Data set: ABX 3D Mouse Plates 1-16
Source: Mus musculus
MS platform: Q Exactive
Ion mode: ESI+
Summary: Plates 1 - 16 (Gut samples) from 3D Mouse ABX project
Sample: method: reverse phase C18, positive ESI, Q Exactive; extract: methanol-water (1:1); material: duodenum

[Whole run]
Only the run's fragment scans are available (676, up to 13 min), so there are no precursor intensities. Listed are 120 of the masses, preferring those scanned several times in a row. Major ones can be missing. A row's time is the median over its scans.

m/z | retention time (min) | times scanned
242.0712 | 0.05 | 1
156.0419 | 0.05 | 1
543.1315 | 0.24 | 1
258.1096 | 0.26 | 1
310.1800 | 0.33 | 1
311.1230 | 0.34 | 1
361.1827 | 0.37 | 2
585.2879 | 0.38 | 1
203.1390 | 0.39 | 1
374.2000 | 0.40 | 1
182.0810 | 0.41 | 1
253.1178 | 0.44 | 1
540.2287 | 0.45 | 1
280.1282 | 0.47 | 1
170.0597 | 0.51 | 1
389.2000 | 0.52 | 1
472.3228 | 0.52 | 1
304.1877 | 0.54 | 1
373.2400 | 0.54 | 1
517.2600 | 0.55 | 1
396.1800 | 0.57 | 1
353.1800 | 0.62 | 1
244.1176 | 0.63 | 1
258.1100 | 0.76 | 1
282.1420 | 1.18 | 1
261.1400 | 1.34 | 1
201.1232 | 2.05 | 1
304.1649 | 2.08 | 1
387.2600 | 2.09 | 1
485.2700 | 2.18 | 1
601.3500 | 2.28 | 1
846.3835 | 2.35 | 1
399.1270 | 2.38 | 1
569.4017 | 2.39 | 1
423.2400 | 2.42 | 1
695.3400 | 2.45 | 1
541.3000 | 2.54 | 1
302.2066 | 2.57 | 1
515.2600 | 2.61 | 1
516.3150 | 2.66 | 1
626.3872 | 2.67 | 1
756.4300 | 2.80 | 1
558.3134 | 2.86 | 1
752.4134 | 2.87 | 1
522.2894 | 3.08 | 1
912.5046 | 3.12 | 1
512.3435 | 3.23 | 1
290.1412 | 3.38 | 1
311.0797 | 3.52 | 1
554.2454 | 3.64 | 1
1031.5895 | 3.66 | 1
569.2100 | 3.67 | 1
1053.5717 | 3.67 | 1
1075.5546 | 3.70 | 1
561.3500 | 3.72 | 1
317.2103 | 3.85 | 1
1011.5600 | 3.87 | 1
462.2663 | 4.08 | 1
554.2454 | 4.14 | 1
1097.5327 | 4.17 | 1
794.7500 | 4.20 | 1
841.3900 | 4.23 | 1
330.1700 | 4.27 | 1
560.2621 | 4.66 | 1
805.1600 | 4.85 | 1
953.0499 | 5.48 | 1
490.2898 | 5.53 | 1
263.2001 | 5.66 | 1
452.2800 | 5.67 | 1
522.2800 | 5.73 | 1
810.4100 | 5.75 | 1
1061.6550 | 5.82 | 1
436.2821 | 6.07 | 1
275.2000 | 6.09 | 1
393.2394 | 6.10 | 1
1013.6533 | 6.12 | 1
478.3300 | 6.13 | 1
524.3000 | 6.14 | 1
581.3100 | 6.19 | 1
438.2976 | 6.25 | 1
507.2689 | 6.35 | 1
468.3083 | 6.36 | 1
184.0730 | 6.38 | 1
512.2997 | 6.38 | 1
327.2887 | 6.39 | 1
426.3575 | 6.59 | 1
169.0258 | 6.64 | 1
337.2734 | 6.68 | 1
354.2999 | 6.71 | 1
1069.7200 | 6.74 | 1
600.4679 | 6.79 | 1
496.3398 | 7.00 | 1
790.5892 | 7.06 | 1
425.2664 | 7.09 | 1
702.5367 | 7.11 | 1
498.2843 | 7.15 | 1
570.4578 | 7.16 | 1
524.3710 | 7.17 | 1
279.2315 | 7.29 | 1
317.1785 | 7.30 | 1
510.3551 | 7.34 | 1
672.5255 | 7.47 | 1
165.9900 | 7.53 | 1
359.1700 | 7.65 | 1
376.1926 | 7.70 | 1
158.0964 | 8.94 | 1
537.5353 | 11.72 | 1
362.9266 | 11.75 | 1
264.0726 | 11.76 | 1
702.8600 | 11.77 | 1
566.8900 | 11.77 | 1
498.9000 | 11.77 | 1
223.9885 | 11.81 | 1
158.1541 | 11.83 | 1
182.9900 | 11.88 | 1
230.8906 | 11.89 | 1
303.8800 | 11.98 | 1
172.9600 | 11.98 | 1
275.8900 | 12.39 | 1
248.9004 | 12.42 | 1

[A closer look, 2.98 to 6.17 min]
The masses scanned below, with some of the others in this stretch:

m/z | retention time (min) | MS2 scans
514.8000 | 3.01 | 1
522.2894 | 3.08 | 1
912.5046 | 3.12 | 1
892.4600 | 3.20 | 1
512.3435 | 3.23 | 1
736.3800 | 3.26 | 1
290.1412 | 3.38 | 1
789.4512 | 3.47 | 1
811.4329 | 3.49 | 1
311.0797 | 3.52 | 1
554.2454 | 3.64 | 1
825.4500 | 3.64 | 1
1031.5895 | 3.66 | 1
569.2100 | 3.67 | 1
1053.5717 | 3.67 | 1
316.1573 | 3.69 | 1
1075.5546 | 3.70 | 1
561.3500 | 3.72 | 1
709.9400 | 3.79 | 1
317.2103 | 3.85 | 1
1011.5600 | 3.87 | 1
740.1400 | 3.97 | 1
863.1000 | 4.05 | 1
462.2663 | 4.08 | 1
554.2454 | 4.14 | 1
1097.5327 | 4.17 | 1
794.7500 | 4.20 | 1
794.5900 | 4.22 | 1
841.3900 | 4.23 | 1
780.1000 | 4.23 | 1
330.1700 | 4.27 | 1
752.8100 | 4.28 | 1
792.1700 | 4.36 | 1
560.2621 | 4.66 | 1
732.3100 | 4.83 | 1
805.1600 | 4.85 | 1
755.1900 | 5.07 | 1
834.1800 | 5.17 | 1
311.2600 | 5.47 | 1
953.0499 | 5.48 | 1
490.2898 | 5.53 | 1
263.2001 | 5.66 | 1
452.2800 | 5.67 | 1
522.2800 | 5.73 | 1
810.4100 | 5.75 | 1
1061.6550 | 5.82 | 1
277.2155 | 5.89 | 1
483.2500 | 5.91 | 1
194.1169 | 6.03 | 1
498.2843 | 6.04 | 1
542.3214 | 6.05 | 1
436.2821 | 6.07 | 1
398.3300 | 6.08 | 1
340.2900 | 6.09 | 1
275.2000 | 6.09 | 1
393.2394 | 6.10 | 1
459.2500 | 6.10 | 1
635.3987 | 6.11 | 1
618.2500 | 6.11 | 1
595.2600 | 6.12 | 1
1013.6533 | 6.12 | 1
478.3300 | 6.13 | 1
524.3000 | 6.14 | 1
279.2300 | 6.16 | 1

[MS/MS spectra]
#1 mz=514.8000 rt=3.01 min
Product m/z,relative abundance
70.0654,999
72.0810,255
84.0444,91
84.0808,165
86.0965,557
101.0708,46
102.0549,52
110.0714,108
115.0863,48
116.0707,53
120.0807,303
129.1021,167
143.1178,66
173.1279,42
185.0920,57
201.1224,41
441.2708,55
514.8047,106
Low-mass fragments fit 143.1178 C7H15N2O+, 129.1021 C6H13N2O+, 120.0807 C8H10N+, 116.0707 C5H10NO2+, 110.0714 C5H8N3+, 102.0549 C4H8NO2+, 86.0965 C5H12N+, 84.0808 C5H10N+, 84.0444 C4H6NO+, 72.0810 C4H10N+, 70.0654 C4H8N+. Often a marker: 120.0807 (phenylalanine immonium), 86.0965 (leucine or isoleucine immonium), 84.0808 (lysine or pipecolate immonium); isomers are possible. No confident formula. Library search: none.

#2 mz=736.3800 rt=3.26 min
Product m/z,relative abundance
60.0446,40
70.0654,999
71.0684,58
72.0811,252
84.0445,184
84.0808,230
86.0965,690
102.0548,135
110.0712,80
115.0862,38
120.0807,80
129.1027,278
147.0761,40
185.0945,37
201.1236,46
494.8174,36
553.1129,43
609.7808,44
Low-mass fragments fit 129.1027 C6H13N2O+, 120.0807 C8H10N+, 110.0712 C5H8N3+, 102.0548 C4H8NO2+, 86.0965 C5H12N+, 84.0808 C5H10N+, 84.0445 C4H6NO+, 72.0811 C4H10N+, 70.0654 C4H8N+. Often a marker: 86.0965 (leucine or isoleucine immonium), 84.0808 (lysine or pipecolate immonium), 84.0445 (glutamate or glutamine fragment); isomers are possible. Formula candidates: C40H54N3O10+, score 0.09. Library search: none.

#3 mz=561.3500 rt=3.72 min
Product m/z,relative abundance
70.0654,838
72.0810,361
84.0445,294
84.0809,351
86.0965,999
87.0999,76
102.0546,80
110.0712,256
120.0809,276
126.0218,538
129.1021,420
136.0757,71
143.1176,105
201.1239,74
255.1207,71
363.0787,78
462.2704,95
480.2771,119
Low-mass fragments fit 143.1176 C7H15N2O+, 136.0757 C8H10NO+, 129.1021 C6H13N2O+, 120.0809 C8H10N+, 110.0712 C5H8N3+, 102.0546 C4H8NO2+, 86.0965 C5H12N+, 84.0809 C5H10N+, 84.0445 C4H6NO+, 72.0810 C4H10N+, 70.0654 C4H8N+. Often a marker: 120.0809 (phenylalanine immonium), 110.0712 (histidine immonium), 86.0965 (leucine or isoleucine immonium); isomers are possible. No confident formula. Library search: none.

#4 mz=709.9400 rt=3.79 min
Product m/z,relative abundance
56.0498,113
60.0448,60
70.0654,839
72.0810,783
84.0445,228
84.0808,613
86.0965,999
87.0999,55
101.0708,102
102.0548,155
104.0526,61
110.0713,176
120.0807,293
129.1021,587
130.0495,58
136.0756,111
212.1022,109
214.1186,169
Low-mass fragments fit 136.0756 C8H10NO+, 130.0495 C5H8NO3+, 129.1021 C6H13N2O+, 120.0807 C8H10N+, 110.0713 C5H8N3+, 102.0548 C4H8NO2+, 101.0708 C4H9N2O+, 86.0965 C5H12N+, 84.0808 C5H10N+, 84.0445 C4H6NO+, 72.0810 C4H10N+, 70.0654 C4H8N+, 60.0448 C2H6NO+, 56.0498 C3H6N+. Often a marker: 120.0807 (phenylalanine immonium), 110.0713 (histidine immonium), 86.0965 (leucine or isoleucine immonium); isomers are possible. No confident formula. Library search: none.

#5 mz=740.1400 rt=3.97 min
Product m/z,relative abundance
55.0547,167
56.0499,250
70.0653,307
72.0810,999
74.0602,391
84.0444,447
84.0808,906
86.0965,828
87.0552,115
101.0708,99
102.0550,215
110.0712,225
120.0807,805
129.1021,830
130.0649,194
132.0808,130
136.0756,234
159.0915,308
Low-mass fragments fit 159.0915 C10H11N2+, 136.0756 C8H10NO+, 132.0808 C9H10N+, 130.0649 C9H8N+, 129.1021 C6H13N2O+, 120.0807 C8H10N+, 110.0712 C5H8N3+, 102.0550 C4H8NO2+, 101.0708 C4H9N2O+, 87.0552 C3H7N2O+, 86.0965 C5H12N+, 84.0808 C5H10N+, 84.0444 C4H6NO+, 74.0602 C3H8NO+, 72.0810 C4H10N+, 70.0653 C4H8N+, 56.0499 C3H6N+, 55.0547 C4H7+. Often a marker: 159.0915 (tryptophan immonium), 136.0756 (tyrosine immonium), 130.0649 (indole methylene); isomers are possible. No confident formula. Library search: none.

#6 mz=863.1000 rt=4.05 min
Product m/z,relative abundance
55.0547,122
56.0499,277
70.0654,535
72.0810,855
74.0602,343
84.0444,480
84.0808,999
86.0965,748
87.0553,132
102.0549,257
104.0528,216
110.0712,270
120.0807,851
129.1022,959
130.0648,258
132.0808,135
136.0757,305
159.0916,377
Low-mass fragments fit 159.0916 C10H11N2+, 136.0757 C8H10NO+, 132.0808 C9H10N+, 130.0648 C9H8N+, 129.1022 C6H13N2O+, 120.0807 C8H10N+, 110.0712 C5H8N3+, 102.0549 C4H8NO2+, 87.0553 C3H7N2O+, 86.0965 C5H12N+, 84.0808 C5H10N+, 84.0444 C4H6NO+, 74.0602 C3H8NO+, 72.0810 C4H10N+, 70.0654 C4H8N+, 56.0499 C3H6N+, 55.0547 C4H7+. Often a marker: 159.0916 (tryptophan immonium), 136.0757 (tyrosine immonium), 130.0648 (indole methylene); isomers are possible. No confident formula. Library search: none.

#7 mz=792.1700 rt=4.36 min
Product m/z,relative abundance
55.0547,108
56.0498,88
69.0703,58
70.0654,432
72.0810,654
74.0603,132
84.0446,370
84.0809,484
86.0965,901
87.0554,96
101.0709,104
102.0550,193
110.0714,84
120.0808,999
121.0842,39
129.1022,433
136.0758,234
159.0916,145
Low-mass fragments fit 159.0916 C10H11N2+, 136.0758 C8H10NO+, 129.1022 C6H13N2O+, 120.0808 C8H10N+, 110.0714 C5H8N3+, 102.0550 C4H8NO2+, 101.0709 C4H9N2O+, 87.0554 C3H7N2O+, 86.0965 C5H12N+, 84.0809 C5H10N+, 84.0446 C4H6NO+, 74.0603 C3H8NO+, 72.0810 C4H10N+, 70.0654 C4H8N+, 69.0703 C5H9+, 56.0498 C3H6N+, 55.0547 C4H7+. Often a marker: 136.0758 (tyrosine immonium), 120.0808 (phenylalanine immonium), 86.0965 (leucine or isoleucine immonium); isomers are possible. No confident formula. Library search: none.

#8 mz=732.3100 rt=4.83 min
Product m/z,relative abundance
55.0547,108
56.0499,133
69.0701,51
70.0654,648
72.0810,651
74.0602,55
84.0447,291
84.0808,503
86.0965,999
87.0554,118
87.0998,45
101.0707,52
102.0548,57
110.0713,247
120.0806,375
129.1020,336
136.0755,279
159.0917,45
Low-mass fragments fit 136.0755 C8H10NO+, 129.1020 C6H13N2O+, 120.0806 C8H10N+, 110.0713 C5H8N3+, 102.0548 C4H8NO2+, 101.0707 C4H9N2O+, 87.0554 C3H7N2O+, 86.0965 C5H12N+, 84.0808 C5H10N+, 84.0447 C4H6NO+, 74.0602 C3H8NO+, 72.0810 C4H10N+, 70.0654 C4H8N+, 69.0701 C5H9+, 56.0499 C3H6N+, 55.0547 C4H7+. Often a marker: 136.0755 (tyrosine immonium), 120.0806 (phenylalanine immonium), 110.0713 (histidine immonium); isomers are possible. No confident formula. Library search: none.

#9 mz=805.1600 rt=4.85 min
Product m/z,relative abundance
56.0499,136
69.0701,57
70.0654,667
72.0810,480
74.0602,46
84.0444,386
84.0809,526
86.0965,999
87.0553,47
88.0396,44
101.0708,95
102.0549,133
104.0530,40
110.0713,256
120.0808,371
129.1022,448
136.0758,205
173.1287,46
Low-mass fragments fit 136.0758 C8H10NO+, 129.1022 C6H13N2O+, 120.0808 C8H10N+, 110.0713 C5H8N3+, 102.0549 C4H8NO2+, 101.0708 C4H9N2O+, 86.0965 C5H12N+, 84.0809 C5H10N+, 84.0444 C4H6NO+, 72.0810 C4H10N+, 70.0654 C4H8N+, 69.0701 C5H9+, 56.0499 C3H6N+. Often a marker: 136.0758 (tyrosine immonium), 120.0808 (phenylalanine immonium), 110.0713 (histidine immonium); isomers are possible. No confident formula. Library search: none.

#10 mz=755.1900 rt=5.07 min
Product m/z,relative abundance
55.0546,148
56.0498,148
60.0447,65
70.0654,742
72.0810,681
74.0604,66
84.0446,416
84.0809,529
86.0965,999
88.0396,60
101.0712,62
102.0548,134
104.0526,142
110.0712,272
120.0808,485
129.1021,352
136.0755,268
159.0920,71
Low-mass fragments fit 159.0920 C10H11N2+, 136.0755 C8H10NO+, 129.1021 C6H13N2O+, 120.0808 C8H10N+, 110.0712 C5H8N3+, 102.0548 C4H8NO2+, 101.0712 C4H9N2O+, 88.0396 C3H6NO2+, 86.0965 C5H12N+, 84.0809 C5H10N+, 84.0446 C4H6NO+, 74.0604 C3H8NO+, 72.0810 C4H10N+, 70.0654 C4H8N+, 60.0447 C2H6NO+, 56.0498 C3H6N+, 55.0546 C4H7+. Often a marker: 136.0755 (tyrosine immonium), 120.0808 (phenylalanine immonium), 110.0712 (histidine immonium); isomers are possible. No confident formula. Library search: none.

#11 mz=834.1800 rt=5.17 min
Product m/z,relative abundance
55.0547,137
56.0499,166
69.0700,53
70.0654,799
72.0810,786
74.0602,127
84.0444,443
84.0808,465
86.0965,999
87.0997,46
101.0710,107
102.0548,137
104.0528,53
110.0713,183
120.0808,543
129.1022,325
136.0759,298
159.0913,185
Low-mass fragments fit 159.0913 C10H11N2+, 136.0759 C8H10NO+, 129.1022 C6H13N2O+, 120.0808 C8H10N+, 110.0713 C5H8N3+, 102.0548 C4H8NO2+, 101.0710 C4H9N2O+, 86.0965 C5H12N+, 84.0808 C5H10N+, 84.0444 C4H6NO+, 74.0602 C3H8NO+, 72.0810 C4H10N+, 70.0654 C4H8N+, 69.0700 C5H9+, 56.0499 C3H6N+, 55.0547 C4H7+. Often a marker: 159.0913 (tryptophan immonium), 136.0759 (tyrosine immonium), 120.0808 (phenylalanine immonium); isomers are possible. No confident formula. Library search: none.

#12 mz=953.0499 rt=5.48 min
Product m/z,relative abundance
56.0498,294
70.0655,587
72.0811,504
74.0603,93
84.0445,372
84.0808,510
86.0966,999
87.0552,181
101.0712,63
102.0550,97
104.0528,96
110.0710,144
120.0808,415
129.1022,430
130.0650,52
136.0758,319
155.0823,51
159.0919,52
Low-mass fragments fit 159.0919 C10H11N2+, 136.0758 C8H10NO+, 130.0650 C9H8N+, 129.1022 C6H13N2O+, 120.0808 C8H10N+, 110.0710 C5H8N3+, 102.0550 C4H8NO2+, 101.0712 C4H9N2O+, 87.0552 C3H7N2O+, 86.0966 C5H12N+, 84.0808 C5H10N+, 84.0445 C4H6NO+, 74.0603 C3H8NO+, 72.0811 C4H10N+, 70.0655 C4H8N+, 56.0498 C3H6N+. Often a marker: 136.0758 (tyrosine immonium), 120.0808 (phenylalanine immonium), 86.0966 (leucine or isoleucine immonium); isomers are possible. No confident formula. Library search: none.

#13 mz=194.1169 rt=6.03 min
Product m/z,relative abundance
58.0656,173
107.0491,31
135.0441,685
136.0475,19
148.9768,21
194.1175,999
Tentatively (4-carboxyphenyl)methyl-trimethylazanium, C[N+](C)(C)Cc1ccc(C(=O)O)cc1 (C11H16NO2, [M]+). (p = 0.58).
Assigned peaks:
58.0656: C3H8N+ (loss of C8H8O2)
107.0491: C7H7O+ (loss of C4H9NO)
135.0441: C8H7O2+ (loss of C3H9N)
194.1175: C11H16NO2+ (precursor)
Ranked candidates for C11H16NO2 [M]+:
58% (4-carboxyphenyl)methyl-trimethylazanium, C[N+](C)(C)Cc1ccc(C(=O)O)cc1
6% (3-carboxyphenyl)methyl-trimethylazanium, C[N+](C)(C)Cc1cccc(C(=O)O)c1
36% not listed

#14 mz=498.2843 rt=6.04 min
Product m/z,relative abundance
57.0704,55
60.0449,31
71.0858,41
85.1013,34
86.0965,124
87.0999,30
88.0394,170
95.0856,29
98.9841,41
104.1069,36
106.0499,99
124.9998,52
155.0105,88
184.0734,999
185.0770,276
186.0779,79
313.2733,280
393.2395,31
A weak lead: LPS 16:0, C22H44NO9P, [M+H]+. (p = 0.56).
Assigned peaks:
57.0704: C4H9+
71.0858: C5H11+
86.0965: C5H12N+
88.0394: C3H6NO2+
98.9841: H4O4P+
106.0499: C3H8NO3+
124.9998: C2H6O4P+
155.0105: C3H8O5P+
184.0734: C5H15NO4P+
313.2733: C19H37O3+ (loss of C3H8NO6P)

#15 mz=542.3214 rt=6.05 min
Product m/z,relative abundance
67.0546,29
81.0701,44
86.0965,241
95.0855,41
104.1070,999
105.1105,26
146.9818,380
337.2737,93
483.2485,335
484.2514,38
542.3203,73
Likely formula C26H50NO7P ([M+Na]+, ion C26H50NNaO7P+). (p = 0.97). Likely class: Glycerophospholipids.
Assigned peaks:
81.0701: C6H9+
86.0965: C5H12N+
95.0855: C7H11+
104.1070: C5H14NO+
146.9818: C2H5NaO4P+
337.2737: C21H37O3+
483.2485: C23H41NaO7P+ (loss of C3H9N)
542.3203: C26H50NNaO7P+ (precursor)

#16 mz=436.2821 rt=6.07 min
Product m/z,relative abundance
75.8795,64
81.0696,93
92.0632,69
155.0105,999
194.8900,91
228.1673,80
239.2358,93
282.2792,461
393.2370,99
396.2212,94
A weak lead: LPE 16:0, C21H44NO7P, [M+H-H2O]+. (p = 0.69).
Assigned peaks:
81.0696: C6H9+
155.0105: C3H8O5P+
282.2792: C18H36NO+ (loss of C3H7O5P)

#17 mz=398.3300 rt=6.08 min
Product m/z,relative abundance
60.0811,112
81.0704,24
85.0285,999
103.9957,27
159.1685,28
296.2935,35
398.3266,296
Low-mass fragments fit 85.0285 C4H5O2+, 60.0811 C3H10N+. Often a marker: 85.0285 (the acylcarnitine marker); isomers are possible. No confident formula. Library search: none.

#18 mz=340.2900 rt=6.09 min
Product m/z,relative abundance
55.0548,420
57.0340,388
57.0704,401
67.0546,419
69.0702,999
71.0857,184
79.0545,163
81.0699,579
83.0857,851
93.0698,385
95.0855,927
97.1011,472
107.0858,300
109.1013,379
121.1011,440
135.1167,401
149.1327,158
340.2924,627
Low-mass fragments fit 135.1167 C10H15+, 121.1011 C9H13+, 109.1013 C8H13+, 107.0858 C8H11+, 97.1011 C7H13+, 95.0855 C7H11+, 93.0698 C7H9+, 83.0857 C6H11+, 81.0699 C6H9+, 79.0545 C6H7+, 71.0857 C5H11+, 69.0702 C5H9+, 67.0546 C5H7+, 57.0704 C4H9+, 57.0340 C3H5O+, 55.0548 C4H7+. No confident formula. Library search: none.

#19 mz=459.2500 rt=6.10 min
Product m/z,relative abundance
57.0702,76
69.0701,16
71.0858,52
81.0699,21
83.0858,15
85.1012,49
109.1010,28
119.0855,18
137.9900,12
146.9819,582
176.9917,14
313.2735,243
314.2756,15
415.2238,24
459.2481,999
Tentative composition C21H41NaO7P+. (p = 0.59). Likely class: Glycerophospholipids.
Assigned peaks:
57.0702: C4H9+
71.0858: C5H11+
85.1012: C6H13+
109.1010: C8H13+
146.9819: C2H5NaO4P+
313.2735: C19H37O3+ (loss of C2H4NaO4P)
459.2481: C21H41NaO7P+ (precursor)
Ranked candidates for C21H41O7P [M+Na]+:
12% CCCCCCCCCCCCCCCC(=O)OCC(O)COP1(=O)OCCO1 (in silico)
88% not listed

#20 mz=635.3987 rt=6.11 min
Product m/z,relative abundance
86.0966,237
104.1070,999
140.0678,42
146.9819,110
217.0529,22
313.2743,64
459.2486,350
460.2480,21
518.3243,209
Low-mass fragments fit 104.1070 C5H14NO+, 86.0966 C5H12N+. Often a marker: 104.1070 (choline), 86.0966 (leucine or isoleucine immonium); isomers are possible. No confident formula. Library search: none.

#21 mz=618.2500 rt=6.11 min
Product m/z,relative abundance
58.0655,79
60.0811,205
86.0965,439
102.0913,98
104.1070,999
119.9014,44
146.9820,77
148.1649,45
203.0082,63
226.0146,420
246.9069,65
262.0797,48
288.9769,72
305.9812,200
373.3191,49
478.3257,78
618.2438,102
Low-mass fragments fit 104.1070 C5H14NO+, 102.0913 C5H12NO+, 86.0965 C5H12N+, 60.0811 C3H10N+, 58.0655 C3H8N+. Often a marker: 104.1070 (choline), 86.0965 (leucine or isoleucine immonium); isomers are possible. No confident formula. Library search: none.

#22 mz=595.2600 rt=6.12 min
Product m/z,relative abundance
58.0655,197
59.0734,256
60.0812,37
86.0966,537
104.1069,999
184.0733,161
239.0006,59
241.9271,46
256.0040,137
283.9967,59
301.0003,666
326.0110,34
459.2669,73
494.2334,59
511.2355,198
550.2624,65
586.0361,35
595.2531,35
Low-mass fragments fit 104.1069 C5H14NO+, 86.0966 C5H12N+, 58.0655 C3H8N+. Often a marker: 104.1069 (choline); isomers are possible. No confident formula. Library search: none.

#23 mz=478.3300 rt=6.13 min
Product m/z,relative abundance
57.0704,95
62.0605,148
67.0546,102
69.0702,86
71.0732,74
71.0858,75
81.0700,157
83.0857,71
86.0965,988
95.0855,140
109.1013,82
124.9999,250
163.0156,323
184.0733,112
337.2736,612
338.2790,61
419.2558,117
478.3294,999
Probably LPC 16:0, C24H50NO7P, as [M+H-H2O]+. (p = 0.80).
Assigned peaks:
57.0704: C4H9+
62.0605: C2H8NO+
67.0546: C5H7+
69.0702: C5H9+
71.0858: C5H11+
81.0700: C6H9+
83.0857: C6H11+
86.0965: C5H12N+
95.0855: C7H11+
109.1013: C8H13+
124.9999: C2H6O4P+
163.0156: C5H8O4P+
184.0733: C5H15NO4P+
337.2736: C21H37O3+
419.2558: C21H40O6P+ (loss of C3H9N)
478.3294: C24H49NO6P+ (precursor)

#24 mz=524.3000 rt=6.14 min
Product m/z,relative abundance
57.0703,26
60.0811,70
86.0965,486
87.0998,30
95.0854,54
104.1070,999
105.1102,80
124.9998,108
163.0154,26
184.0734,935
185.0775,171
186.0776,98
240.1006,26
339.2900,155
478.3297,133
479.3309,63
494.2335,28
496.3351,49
A weak lead: PC 16:1;O, C24H46NO9P, [M+H]+. (p = 0.70).
Assigned peaks:
60.0811: C3H10N+
86.0965: C5H12N+
95.0854: C7H11+
104.1070: C5H14NO+
124.9998: C2H6O4P+
184.0734: C5H15NO4P+
339.2900: C21H39O3+ (loss of C3H8NO6P)

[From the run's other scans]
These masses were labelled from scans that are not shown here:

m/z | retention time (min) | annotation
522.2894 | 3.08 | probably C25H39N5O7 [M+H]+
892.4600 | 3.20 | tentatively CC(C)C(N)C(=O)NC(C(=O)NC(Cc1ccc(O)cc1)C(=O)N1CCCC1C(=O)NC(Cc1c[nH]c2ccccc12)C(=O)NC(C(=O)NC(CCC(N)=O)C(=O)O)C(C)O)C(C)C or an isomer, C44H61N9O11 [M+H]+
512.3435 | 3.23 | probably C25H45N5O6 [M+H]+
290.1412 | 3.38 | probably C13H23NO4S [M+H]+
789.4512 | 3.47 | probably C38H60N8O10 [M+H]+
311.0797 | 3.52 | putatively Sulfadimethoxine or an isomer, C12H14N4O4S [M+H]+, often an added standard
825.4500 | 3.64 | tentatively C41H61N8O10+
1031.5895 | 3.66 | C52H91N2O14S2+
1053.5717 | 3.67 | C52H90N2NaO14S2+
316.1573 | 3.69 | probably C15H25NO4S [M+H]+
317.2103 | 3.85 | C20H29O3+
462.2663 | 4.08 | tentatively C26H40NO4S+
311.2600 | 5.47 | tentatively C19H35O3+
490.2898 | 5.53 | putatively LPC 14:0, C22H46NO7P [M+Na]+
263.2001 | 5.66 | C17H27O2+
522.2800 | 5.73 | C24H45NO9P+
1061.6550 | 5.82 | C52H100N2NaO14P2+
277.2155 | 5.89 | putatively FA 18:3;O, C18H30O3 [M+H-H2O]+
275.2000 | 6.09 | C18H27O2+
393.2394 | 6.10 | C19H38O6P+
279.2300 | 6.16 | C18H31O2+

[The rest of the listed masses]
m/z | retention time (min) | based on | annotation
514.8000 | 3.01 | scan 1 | no label
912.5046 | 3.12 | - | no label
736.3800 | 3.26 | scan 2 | no label
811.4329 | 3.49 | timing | probably [M+Na]+ of the molecule that gives 789.4512 (C38H60N8O10)
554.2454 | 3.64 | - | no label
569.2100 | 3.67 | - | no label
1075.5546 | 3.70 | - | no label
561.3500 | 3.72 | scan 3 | no label
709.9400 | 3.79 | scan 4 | no label
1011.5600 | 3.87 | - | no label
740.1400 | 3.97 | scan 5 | no label
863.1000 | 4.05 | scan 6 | no label
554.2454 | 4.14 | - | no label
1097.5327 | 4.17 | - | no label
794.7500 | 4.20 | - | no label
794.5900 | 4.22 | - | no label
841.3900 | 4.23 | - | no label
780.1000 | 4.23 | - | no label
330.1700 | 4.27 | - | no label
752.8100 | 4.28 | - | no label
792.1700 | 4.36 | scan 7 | no label
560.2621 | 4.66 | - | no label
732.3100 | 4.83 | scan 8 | no label
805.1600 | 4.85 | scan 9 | no label
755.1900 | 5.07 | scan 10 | no label
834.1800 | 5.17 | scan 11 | no label
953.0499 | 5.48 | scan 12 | no label
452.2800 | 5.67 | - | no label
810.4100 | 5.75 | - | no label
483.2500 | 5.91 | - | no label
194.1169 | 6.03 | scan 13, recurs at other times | tentatively (4-carboxyphenyl)methyl-trimethylazanium, C11H16NO2 [M]+, usually a lab contaminant (perhaps background, or a peak's tail)
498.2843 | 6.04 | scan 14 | tentatively LPS 16:0, C22H44NO9P [M+H]+
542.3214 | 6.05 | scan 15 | probably C26H50NO7P [M+Na]+
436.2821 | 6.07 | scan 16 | tentatively LPE 16:0, C21H44NO7P [M+H-H2O]+
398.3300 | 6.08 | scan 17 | no label
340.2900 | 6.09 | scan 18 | no label
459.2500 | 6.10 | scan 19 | tentatively C21H41NaO7P+
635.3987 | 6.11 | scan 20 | no label
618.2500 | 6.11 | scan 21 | no label
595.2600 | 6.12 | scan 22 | no label
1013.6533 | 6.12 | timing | probably [2M+Na]+ of the molecule that gives 478.3300 (likely LPC 16:0)
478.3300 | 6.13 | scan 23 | likely LPC 16:0, C24H50NO7P [M+H-H2O]+
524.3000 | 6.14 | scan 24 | tentatively PC 16:1;O, C24H46NO9P [M+H]+

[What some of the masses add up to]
- At 3.47 min, 2 masses probably come from one molecule, C38H60N8O10: 789.4512 [M+H]+ and 811.4329 [M+Na]+.
- At 6.13 min, 2 masses probably come from one molecule, likely LPC 16:0 (C24H50NO7P): 478.3300 [M+H-H2O]+ and 1013.6533 [2M+Na]+.